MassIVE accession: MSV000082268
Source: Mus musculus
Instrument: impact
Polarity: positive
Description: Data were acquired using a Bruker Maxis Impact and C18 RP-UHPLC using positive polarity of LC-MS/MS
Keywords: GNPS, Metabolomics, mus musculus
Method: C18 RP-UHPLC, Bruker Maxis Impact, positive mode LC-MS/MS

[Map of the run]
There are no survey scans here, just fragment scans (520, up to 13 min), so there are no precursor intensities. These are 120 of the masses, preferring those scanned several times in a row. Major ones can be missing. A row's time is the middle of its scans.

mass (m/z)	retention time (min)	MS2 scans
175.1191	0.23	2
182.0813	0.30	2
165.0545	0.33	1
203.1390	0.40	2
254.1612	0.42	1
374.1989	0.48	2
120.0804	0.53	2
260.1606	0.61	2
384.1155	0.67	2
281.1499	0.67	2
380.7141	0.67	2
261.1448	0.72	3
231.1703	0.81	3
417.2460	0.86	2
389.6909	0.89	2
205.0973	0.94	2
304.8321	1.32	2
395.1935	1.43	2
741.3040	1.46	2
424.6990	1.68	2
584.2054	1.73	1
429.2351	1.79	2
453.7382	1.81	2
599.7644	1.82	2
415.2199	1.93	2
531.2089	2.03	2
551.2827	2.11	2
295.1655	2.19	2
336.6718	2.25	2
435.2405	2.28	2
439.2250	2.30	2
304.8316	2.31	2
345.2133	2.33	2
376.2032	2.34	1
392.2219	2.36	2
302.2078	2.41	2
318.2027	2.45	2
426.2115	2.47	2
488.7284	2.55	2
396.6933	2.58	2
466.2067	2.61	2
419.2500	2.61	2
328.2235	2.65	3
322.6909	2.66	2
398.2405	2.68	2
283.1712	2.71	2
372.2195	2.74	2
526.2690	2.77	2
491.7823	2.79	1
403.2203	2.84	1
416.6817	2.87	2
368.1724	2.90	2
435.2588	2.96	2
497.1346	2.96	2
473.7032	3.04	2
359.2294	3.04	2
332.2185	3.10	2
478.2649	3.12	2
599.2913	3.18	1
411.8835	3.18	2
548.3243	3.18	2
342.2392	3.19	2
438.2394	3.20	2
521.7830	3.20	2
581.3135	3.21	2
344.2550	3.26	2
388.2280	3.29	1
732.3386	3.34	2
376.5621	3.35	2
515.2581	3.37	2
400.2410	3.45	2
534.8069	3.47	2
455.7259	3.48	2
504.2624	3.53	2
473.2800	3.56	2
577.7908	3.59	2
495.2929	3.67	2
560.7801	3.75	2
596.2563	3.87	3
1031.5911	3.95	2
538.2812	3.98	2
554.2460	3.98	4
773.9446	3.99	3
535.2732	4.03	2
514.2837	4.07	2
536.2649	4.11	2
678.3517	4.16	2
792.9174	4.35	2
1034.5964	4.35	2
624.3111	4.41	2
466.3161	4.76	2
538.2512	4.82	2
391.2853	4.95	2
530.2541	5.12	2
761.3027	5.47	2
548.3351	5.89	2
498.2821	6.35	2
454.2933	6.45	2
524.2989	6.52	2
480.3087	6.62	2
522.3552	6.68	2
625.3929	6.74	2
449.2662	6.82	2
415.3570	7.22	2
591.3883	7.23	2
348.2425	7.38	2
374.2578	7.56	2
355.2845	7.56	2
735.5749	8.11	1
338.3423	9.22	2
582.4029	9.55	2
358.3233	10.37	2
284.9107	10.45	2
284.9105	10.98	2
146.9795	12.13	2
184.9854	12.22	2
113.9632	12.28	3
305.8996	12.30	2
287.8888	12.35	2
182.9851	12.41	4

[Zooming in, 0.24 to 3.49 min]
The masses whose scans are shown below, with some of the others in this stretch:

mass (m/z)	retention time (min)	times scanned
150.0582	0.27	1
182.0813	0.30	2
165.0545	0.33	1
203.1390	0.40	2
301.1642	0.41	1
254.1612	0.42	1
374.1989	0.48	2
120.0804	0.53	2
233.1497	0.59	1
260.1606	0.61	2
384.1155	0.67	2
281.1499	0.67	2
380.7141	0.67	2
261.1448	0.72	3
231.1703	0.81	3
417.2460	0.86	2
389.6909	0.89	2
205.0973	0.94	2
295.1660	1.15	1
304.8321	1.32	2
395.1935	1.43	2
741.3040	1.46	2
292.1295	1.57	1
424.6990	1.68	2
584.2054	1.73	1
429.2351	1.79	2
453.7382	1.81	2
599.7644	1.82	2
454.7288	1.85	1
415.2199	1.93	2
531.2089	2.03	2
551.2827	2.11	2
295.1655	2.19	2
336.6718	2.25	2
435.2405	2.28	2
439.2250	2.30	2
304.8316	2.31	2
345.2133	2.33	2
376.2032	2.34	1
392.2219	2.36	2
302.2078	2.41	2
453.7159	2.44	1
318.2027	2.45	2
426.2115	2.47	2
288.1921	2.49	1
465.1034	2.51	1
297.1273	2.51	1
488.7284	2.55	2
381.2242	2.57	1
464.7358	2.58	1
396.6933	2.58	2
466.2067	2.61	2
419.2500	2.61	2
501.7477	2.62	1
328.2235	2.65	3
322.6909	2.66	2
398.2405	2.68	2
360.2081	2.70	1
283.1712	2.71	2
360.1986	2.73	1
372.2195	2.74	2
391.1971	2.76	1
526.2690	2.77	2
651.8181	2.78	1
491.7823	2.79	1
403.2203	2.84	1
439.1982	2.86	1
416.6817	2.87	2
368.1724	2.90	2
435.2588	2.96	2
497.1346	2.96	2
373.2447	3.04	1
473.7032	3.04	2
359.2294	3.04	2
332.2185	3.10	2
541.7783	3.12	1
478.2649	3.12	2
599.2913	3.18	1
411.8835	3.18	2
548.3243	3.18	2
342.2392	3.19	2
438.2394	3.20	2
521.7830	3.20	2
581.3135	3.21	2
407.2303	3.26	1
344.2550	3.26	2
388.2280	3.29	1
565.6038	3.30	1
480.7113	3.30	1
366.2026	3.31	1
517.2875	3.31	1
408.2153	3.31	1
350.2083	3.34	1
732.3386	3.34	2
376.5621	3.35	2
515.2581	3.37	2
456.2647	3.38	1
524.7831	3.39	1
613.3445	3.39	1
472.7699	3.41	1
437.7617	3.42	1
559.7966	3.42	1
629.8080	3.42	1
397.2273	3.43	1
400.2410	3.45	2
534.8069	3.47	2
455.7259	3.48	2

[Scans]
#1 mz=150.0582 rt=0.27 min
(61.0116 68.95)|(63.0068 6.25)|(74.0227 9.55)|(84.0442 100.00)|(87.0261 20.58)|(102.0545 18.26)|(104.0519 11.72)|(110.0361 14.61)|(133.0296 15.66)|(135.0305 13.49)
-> Ion formula C5H12NO2S+; adduct and structure open. Likely class: Carboxylic acids and derivatives.
Peak assignments: 74.0227 = C2H4NO2+ loss of C3H8S; 84.0442 = C4H6NO+; 87.0261 = C4H7S+ loss of CH5NO2; 102.0545 = C4H8NO2+ loss of CH4S; 104.0519 = C4H10NS+ loss of CH2O2

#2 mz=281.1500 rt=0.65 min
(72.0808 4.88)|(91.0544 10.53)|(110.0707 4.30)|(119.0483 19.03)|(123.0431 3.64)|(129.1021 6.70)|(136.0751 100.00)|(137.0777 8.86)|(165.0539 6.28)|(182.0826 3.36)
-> Likely formula C14H20N2O4 ([M+H]+, ion C14H21N2O4+).
Possible structures for C14H20N2O4 [M+H]+ (probability): CCCC(N)C(=O)NC(Cc1ccc(O)cc1)C(=O)O (11%); Tyrosyl-Valine, CC(C)C(NC(=O)C(N)Cc1ccc(O)cc1)C(=O)O (5%); CCC(CN)C(=O)NC(Cc1ccc(O)cc1)C(=O)O (3%); other (81%)
Peak assignments: 72.0808 = C4H10N+; 91.0544 = C7H7+ loss of C7H14N2O4; 119.0483 = C8H7O+ loss of C6H14N2O3; 136.0751 = C8H10NO+ loss of C6H11NO3; 165.0539 = C9H9O3+ loss of C5H12N2O

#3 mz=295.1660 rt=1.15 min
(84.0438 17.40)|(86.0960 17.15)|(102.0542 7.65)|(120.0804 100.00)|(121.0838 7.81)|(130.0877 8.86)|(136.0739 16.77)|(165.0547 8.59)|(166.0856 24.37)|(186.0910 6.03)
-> Likely formula C15H22N2O4 ([M+H]+, ion C15H23N2O4+).
Possible structures for C15H22N2O4 [M+H]+ (probability): 2-(6-aminohexanoylamino)-3-(4-hydroxyphenyl)propanoic acid, NCCCCCC(=O)NC(Cc1ccc(O)cc1)C(=O)O (14%); H-Leu-Tyr-OH, CC(C)CC(N)C(=O)NC(Cc1ccc(O)cc1)C(=O)O (13%); Ile-Tyr, CCC(C)C(N)C(=O)NC(Cc1ccc(O)cc1)C(=O)O (4%); other (69%)
Peak assignments: 84.0438 = C4H6NO+; 86.0960 = C5H12N+; 102.0542 = C4H8NO2+ loss of C11H15NO2; 165.0547 = C9H9O3+ loss of C6H14N2O; 166.0856 = C9H12NO2+ loss of C6H11NO2; 186.0910 = C12H12NO+

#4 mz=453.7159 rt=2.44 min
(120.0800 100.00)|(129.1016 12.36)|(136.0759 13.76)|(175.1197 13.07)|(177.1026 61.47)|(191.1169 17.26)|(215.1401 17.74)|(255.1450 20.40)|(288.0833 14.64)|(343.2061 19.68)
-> Small ions: 136.0759 C8H10NO+.

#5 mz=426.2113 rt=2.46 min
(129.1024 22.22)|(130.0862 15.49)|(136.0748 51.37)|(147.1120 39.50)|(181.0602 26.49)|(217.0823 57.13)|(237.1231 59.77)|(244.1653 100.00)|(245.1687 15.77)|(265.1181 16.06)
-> Small ions: 147.1120 C6H15N2O2+, 130.0862 C6H12NO2+.

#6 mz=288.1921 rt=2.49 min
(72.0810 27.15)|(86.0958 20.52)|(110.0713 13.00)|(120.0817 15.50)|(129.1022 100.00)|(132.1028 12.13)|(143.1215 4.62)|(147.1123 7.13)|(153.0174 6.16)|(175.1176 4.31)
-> Likely formula C13H25N3O4 ([M+H]+, ion C13H26N3O4+). A better scan would help confirm this.
Possible structures for C13H25N3O4 [M+H]+ (probability): Gly-Ile-Val, CCC(C)C(NC(=O)CN)C(=O)NC(C(=O)O)C(C)C (7%); Gly-Val-Ile, CCC(C)C(NC(=O)C(NC(=O)CN)C(C)C)C(=O)O (5%); other (88%)
Peak assignments: 72.0810 = C4H10N+; 86.0958 = C5H12N+; 110.0713 = C5H8N3+ loss of C8H18O4; 147.1123 = C6H15N2O2+ loss of C7H11NO2; 153.0174 = C7H5O4+

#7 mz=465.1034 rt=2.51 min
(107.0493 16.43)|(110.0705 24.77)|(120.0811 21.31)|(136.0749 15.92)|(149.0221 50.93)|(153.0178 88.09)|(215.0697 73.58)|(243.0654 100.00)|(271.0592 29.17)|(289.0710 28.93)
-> Losses from the precursor: C6H8O6 to 289.0710. Small ions: 110.0705 C5H8N3+, 107.0493 C7H7O+.

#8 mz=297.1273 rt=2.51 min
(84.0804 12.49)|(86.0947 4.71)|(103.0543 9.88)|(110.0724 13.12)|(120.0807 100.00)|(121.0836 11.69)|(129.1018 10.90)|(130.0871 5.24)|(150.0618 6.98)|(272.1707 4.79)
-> Formula C14H20N2O3S, ion [M+H]+. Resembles H-Phe-Met-OH (CSCCC(NC(=O)C(N)Cc1ccccc1)C(=O)O) but not peak for peak; possibly an isomer.
Peak assignments: 84.0804 = C5H10N+; 103.0543 = C8H7+ loss of C6H14N2O3S

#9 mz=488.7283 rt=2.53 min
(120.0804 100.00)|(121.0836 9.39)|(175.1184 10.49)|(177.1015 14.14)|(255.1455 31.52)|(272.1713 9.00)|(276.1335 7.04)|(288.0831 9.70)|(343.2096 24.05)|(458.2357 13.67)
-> Unassigned.

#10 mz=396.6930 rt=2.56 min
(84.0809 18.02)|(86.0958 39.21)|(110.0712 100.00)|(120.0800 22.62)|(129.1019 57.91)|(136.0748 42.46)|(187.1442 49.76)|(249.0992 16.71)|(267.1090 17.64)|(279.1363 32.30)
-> Small ions: 110.0712 C5H8N3+, 86.0958 C5H12N+, 84.0809 C5H10N+.

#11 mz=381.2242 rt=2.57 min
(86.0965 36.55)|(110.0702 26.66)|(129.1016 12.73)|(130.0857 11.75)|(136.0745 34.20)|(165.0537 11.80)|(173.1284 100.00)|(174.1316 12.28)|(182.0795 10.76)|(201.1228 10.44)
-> Small ions: 173.1284 C8H17N2O2+, 130.0857 C6H12NO2+, 86.0965 C5H12N+.

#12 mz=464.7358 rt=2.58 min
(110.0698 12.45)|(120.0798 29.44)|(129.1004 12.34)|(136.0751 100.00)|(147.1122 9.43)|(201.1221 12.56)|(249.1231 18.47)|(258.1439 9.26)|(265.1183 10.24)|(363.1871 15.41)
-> Small ions: 147.1122 C6H15N2O2+, 136.0751 C8H10NO+.

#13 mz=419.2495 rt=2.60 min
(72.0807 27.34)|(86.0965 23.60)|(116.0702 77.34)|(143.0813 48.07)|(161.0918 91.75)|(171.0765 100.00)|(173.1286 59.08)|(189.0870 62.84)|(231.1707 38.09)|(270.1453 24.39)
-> [M+H]+ of C18H34N4O7; a weak lead is CC(C)CC(NC(=O)C(NC(=O)C(NC(=O)C(N)CO)C(C)O)C(C)C)C(=O)O or something close to it.
Possible structures for C18H34N4O7 [M+H]+ (probability): CC(C)CC(NC(=O)C(NC(=O)C(NC(=O)C(N)CO)C(C)O)C(C)C)C(=O)O (22%); CCC(C)C(NC(=O)C(NC(=O)C(NC(=O)C(N)CO)C(C)O)C(C)C)C(=O)O (in silico) (4%); other (74%)
Peak assignments: 72.0807 = C4H10N+; 86.0965 = C5H12N+; 116.0702 = C5H10NO2+; 143.0813 = C6H11N2O2+; 161.0918 = C6H13N2O3+; 171.0765 = C7H11N2O3+; 173.1286 = C8H17N2O2+; 189.0870 = C7H13N2O4+; 270.1453 = C14H22O5+•

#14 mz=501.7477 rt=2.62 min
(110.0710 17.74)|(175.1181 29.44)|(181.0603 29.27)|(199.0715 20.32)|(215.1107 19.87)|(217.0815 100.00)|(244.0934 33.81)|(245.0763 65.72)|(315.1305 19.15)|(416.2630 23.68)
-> Small ions: 110.0710 C5H8N3+.

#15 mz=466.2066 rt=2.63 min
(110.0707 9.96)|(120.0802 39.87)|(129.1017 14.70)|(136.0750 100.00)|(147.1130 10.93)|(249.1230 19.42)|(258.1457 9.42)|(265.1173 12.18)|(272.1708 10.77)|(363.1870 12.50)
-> Small ions: 147.1130 C6H15N2O2+, 136.0750 C8H10NO+, 110.0707 C5H8N3+.

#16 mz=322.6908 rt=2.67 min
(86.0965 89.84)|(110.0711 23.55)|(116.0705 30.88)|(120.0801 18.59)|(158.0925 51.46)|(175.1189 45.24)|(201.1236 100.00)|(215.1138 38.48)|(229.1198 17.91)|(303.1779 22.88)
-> Small ions: 116.0705 C5H10NO2+, 110.0711 C5H8N3+, 86.0965 C5H12N+.

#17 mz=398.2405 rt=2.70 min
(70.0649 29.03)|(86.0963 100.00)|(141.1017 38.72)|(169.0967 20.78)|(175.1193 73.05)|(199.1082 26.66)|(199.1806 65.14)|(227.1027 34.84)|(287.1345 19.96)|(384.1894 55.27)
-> Small ions: 169.0967 C8H13N2O2+, 141.1017 C7H13N2O+, 86.0963 C5H12N+, 70.0649 C4H8N+.

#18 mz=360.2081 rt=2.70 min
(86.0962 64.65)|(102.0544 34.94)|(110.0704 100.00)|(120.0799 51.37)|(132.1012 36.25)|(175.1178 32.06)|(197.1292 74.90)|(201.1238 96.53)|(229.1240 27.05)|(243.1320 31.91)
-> Small ions: 110.0704 C5H8N3+, 102.0544 C4H8NO2+, 86.0962 C5H12N+.

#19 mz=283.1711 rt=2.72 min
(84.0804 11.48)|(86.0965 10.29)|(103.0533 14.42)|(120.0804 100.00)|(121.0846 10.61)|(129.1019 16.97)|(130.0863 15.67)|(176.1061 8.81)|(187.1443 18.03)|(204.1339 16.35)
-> Unknown.

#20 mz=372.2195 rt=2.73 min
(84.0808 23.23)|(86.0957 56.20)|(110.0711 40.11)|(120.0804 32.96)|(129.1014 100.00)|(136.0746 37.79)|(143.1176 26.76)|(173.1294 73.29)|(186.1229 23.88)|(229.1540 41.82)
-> Small ions: 143.1176 C7H15N2O+, 110.0711 C5H8N3+, 86.0957 C5H12N+, 84.0808 C5H10N+.

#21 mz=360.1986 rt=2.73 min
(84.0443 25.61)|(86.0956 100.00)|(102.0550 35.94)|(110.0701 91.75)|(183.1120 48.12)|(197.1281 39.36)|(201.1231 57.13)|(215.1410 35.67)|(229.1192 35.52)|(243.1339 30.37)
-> Small ions: 102.0550 C4H8NO2+, 86.0956 C5H12N+, 84.0443 C4H6NO+.

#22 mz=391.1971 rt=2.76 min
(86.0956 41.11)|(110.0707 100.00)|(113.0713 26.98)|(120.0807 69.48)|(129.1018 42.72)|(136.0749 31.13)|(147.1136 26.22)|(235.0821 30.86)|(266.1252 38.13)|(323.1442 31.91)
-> Small ions: 113.0713 C5H9N2O+, 110.0707 C5H8N3+, 86.0956 C5H12N+.

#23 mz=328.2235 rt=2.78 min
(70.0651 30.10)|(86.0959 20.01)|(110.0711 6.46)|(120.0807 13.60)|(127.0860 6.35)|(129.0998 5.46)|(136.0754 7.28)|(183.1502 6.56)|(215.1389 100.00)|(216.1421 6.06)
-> Likely formula C16H29N3O4 ([M+H]+, ion C16H30N3O4+).
Possible structures for C16H29N3O4 [M+H]+ (probability): Leu-Pro-Val, CC(C)CC(N)C(=O)N1CCCC1C(=O)NC(C(=O)O)C(C)C (27%); Ile-Pro-Val, CCC(C)C(N)C(=O)N1CCCC1C(=O)NC(C(=O)O)C(C)C (23%); other (50%)
Peak assignments: 70.0651 = C4H8N+; 86.0959 = C5H12N+; 110.0711 = C5H8N3+; 127.0860 = C6H11N2O+; 136.0754 = C8H10NO+ loss of C8H20N2O3; 215.1389 = C10H19N2O3+ loss of C6H11NO

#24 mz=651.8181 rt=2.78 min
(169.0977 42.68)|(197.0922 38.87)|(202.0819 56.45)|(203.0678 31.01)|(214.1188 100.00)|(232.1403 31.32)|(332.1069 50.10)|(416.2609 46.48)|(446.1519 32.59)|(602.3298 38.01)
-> No annotation.

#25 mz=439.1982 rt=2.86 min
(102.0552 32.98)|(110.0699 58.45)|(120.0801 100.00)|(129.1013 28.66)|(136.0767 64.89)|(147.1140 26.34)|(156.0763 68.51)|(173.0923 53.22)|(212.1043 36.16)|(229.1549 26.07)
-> Tentative composition C23H27N4O5+. This spectrum alone may not be enough to confirm it.
Possible structures for C23H26N4O5 [M+H]+ (probability): CC(N)C(=O)NC(Cc1ccc(O)cc1)C(=O)NC(Cc1c[nH]c2ccccc12)C(=O)O (20%); other (80%)
Peak assignments: 102.0552 = C4H8NO2+; 156.0763 = C6H10N3O2+; 173.0923 = C7H13N2O3+; 229.1549 = C11H21N2O3+

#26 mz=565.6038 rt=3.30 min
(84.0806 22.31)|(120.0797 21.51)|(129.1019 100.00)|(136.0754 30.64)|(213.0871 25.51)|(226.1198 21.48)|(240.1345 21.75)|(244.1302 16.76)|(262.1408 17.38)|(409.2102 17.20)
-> Small ions: 136.0754 C8H10NO+, 84.0806 C5H10N+.

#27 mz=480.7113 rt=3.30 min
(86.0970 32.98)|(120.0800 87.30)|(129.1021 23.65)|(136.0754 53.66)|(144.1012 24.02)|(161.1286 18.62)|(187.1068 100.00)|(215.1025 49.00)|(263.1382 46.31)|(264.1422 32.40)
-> Small ions: 144.1012 C7H14NO2+, 136.0754 C8H10NO+.

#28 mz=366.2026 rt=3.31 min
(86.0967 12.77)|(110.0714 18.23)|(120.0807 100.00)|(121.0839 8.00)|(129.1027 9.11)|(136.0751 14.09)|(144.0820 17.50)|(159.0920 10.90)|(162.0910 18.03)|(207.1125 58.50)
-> Likely formula C18H27N3O5 ([M+H]+, ion C18H28N3O5+).
Possible structures for C18H27N3O5 [M+H]+ (probability): Ser-Phe-Leu, CC(C)CC(NC(=O)C(Cc1ccccc1)NC(=O)C(N)CO)C(=O)O (23%); Ser-Phe-Ile, CCC(C)C(NC(=O)C(Cc1ccccc1)NC(=O)C(N)CO)C(=O)O (15%); other (62%)
Peak assignments: 86.0967 = C5H12N+; 110.0714 = C5H8N3+; 136.0751 = C8H10NO+; 159.0920 = C10H11N2+; 162.0910 = C10H12NO+; 207.1125 = C11H15N2O2+ loss of C7H13NO3

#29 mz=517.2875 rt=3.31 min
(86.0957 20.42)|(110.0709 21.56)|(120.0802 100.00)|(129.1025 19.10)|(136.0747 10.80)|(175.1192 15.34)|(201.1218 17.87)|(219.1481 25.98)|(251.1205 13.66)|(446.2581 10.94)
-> Small ions: 110.0709 C5H8N3+, 86.0957 C5H12N+.

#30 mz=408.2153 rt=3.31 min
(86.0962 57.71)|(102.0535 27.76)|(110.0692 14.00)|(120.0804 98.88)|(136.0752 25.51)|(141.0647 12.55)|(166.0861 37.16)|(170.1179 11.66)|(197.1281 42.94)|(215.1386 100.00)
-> [M+H]+ of C20H29N3O6; a weak lead is Glu-Leu-Phe, CC(C)CC(NC(=O)C(N)CCC(=O)O)C(=O)NC(Cc1ccccc1)C(=O)O or something close to it.
Peak assignments: 86.0962 = C5H12N+; 136.0752 = C8H10NO+; 141.0647 = C6H9N2O2+; 166.0861 = C9H12NO2+; 170.1179 = C9H16NO2+; 197.1281 = C10H17N2O2+; 215.1386 = C10H19N2O3+ loss of C10H11NO3

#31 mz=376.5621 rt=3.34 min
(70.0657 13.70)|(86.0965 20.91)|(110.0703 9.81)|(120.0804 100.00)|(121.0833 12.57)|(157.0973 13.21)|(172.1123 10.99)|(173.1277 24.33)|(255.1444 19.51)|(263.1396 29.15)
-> Small ions: 172.1123 C12H14N+, 86.0965 C5H12N+.

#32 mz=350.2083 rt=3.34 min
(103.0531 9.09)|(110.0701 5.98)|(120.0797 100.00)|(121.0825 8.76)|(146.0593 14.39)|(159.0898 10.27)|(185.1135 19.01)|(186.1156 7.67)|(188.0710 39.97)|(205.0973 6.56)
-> [M+H]+ of C18H27N3O4; a weak lead is Ala-Phe-Leu, CC(C)CC(NC(=O)C(Cc1ccccc1)NC(=O)C(C)N)C(=O)O or something close to it.
Possible structures for C18H27N3O4 [M+H]+ (probability): Ala-Phe-Leu, CC(C)CC(NC(=O)C(Cc1ccccc1)NC(=O)C(C)N)C(=O)O (6%); Ala-Phe-Ile, CCC(C)C(NC(=O)C(Cc1ccccc1)NC(=O)C(C)N)C(=O)O (4%); other (90%)
Peak assignments: 103.0531 = C8H7+; 110.0701 = C5H8N3+; 146.0593 = C9H8NO+; 188.0710 = C11H10NO2+ loss of C7H18N2O2; 205.0973 = C11H13N2O2+ loss of C7H15NO2

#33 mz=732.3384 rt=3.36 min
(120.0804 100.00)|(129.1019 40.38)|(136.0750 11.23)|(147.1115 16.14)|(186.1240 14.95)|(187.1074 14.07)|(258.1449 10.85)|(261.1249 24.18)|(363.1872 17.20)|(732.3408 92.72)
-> Small ions: 136.0750 C8H10NO+.

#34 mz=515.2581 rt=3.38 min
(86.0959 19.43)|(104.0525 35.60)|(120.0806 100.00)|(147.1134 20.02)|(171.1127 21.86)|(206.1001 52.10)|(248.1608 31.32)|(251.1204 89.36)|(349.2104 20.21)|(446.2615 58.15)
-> Small ions: 171.1127 C8H15N2O2+, 86.0959 C5H12N+.

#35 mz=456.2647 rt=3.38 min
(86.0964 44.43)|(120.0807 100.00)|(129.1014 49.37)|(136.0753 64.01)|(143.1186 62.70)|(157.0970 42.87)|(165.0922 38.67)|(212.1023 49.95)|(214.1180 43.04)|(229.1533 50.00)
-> Small ions: 157.0970 C7H13N2O2+, 136.0753 C8H10NO+, 86.0964 C5H12N+.

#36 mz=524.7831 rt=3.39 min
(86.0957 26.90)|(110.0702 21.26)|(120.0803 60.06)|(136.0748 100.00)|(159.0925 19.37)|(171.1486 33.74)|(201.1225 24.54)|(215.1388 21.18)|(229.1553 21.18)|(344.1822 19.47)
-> Small ions: 171.1486 C9H19N2O+, 86.0957 C5H12N+.

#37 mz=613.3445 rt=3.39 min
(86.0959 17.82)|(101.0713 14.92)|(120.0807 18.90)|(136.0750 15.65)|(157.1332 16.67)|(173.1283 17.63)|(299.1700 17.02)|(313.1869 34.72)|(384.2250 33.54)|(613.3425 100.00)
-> Small ions: 173.1283 C8H17N2O2+, 157.1332 C8H17N2O+, 136.0750 C8H10NO+, 101.0713 C4H9N2O+, 86.0959 C5H12N+.

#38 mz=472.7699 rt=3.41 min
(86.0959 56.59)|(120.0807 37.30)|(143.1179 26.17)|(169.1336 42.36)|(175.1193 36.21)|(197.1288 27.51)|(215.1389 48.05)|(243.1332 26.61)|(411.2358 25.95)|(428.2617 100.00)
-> Small ions: 169.1336 C9H17N2O+, 143.1179 C7H15N2O+, 86.0959 C5H12N+.

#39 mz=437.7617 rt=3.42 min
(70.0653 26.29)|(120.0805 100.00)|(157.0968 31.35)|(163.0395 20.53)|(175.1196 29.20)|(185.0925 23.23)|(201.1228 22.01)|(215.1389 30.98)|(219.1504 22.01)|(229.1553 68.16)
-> Small ions: 157.0968 C7H13N2O2+, 70.0653 C4H8N+.

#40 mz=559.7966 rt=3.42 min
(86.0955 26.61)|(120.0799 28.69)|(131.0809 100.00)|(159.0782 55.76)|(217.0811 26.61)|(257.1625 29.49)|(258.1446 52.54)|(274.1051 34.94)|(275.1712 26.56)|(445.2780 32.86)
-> Small ions: 131.0809 C5H11N2O2+.

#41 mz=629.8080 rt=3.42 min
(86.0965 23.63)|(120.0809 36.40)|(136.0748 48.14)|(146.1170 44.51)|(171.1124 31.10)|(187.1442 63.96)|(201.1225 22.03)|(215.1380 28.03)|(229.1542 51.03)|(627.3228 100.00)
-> Small ions: 171.1124 C8H15N2O2+, 146.1170 C7H16NO2+, 86.0965 C5H12N+.

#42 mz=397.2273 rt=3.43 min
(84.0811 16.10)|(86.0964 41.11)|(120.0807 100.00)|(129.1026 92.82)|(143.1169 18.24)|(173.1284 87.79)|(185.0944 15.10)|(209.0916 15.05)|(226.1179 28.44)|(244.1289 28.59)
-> Small ions: 173.1284 C8H17N2O2+, 86.0964 C5H12N+, 84.0811 C5H10N+.

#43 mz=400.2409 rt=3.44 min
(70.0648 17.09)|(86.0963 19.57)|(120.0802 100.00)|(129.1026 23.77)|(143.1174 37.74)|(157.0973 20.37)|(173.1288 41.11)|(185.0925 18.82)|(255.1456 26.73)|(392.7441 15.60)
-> Small ions: 157.0973 C7H13N2O2+, 143.1174 C7H15N2O+, 86.0963 C5H12N+, 70.0648 C4H8N+.

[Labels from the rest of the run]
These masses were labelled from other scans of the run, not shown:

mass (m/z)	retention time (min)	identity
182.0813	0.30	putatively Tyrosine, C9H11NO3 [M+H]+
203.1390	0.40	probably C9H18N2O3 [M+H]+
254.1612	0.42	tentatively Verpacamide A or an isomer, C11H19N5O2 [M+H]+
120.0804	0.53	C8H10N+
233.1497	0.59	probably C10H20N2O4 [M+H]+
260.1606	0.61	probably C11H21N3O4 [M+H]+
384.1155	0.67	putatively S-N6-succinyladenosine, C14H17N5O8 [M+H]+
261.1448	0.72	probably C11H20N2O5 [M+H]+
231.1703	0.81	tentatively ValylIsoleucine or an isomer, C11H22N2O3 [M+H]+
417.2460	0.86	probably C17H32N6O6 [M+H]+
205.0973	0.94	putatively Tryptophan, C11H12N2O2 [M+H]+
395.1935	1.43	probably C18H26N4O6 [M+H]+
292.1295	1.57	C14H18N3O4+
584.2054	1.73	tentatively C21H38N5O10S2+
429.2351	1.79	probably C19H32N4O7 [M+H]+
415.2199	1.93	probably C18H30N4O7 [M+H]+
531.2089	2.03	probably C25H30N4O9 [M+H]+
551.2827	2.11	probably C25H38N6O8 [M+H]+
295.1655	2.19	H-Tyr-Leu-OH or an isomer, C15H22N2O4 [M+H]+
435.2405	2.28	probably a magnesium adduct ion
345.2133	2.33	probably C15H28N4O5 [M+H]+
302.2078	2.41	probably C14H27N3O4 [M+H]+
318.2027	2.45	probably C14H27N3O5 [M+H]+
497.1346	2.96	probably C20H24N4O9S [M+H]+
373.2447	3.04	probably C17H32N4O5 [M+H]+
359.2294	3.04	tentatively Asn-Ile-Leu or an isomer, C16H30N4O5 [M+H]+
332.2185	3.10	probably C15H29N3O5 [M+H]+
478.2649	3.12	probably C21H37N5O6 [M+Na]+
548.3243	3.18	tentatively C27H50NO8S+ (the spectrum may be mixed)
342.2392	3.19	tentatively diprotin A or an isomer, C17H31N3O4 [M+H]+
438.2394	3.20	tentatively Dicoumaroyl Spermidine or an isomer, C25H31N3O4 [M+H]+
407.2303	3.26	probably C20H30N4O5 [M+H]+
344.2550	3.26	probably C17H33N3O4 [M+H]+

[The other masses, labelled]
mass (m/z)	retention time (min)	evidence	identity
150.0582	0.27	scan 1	C5H12NO2S+
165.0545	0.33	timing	probably [M+H-NH3]+ of the molecule that gives 182.0813 (putatively Tyrosine)
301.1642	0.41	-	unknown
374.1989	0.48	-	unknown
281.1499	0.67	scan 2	probably C14H20N2O4 [M+H]+
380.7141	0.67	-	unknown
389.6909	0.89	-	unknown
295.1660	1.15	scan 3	probably C15H22N2O4 [M+H]+
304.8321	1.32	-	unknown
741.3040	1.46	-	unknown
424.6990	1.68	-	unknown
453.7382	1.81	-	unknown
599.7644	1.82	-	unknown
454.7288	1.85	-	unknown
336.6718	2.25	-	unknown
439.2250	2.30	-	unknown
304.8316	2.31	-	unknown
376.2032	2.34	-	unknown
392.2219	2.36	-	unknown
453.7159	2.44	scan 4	unknown
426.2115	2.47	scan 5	unknown
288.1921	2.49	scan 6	probably C13H25N3O4 [M+H]+
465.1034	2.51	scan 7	unknown
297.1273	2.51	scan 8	tentatively H-Phe-Met-OH or an isomer, C14H20N2O3S [M+H]+
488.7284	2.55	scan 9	unknown
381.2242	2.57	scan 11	unknown
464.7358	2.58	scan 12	unknown
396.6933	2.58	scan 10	unknown
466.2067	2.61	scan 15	unknown
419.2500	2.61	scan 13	tentatively CC(C)CC(NC(=O)C(NC(=O)C(NC(=O)C(N)CO)C(C)O)C(C)C)C(=O)O or an isomer, C18H34N4O7 [M+H]+
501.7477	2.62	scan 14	unknown
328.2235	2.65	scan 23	probably C16H29N3O4 [M+H]+
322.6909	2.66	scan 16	unknown
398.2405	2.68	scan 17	unknown
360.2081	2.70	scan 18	unknown
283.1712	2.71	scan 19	unknown
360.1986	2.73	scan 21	unknown
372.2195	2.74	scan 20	unknown
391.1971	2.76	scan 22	unknown
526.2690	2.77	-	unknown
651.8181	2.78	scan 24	unknown
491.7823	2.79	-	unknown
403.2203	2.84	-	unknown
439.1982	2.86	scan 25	tentatively C23H27N4O5+
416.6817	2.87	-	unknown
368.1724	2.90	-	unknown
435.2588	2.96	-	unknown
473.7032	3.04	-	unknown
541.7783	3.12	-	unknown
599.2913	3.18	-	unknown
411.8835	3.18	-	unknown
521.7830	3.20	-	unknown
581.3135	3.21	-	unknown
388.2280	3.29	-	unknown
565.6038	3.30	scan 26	unknown
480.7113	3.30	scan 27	unknown
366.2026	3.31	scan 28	probably C18H27N3O5 [M+H]+
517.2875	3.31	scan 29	unknown
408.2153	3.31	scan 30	tentatively Glu-Leu-Phe or an isomer, C20H29N3O6 [M+H]+
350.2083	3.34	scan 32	tentatively Ala-Phe-Leu or an isomer, C18H27N3O4 [M+H]+
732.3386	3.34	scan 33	unknown
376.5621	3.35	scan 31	unknown
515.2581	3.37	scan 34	unknown
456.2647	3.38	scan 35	unknown
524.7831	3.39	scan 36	unknown
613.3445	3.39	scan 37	unknown
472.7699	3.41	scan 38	unknown
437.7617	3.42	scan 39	unknown
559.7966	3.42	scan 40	unknown
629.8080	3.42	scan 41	unknown
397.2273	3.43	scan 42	unknown
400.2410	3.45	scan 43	unknown
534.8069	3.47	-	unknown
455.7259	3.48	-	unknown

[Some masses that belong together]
- At 0.30 min, 2 masses probably come from one molecule, putatively Tyrosine (C9H11NO3): 182.0813 [M+H]+ and 165.0545 [M+H-NH3]+.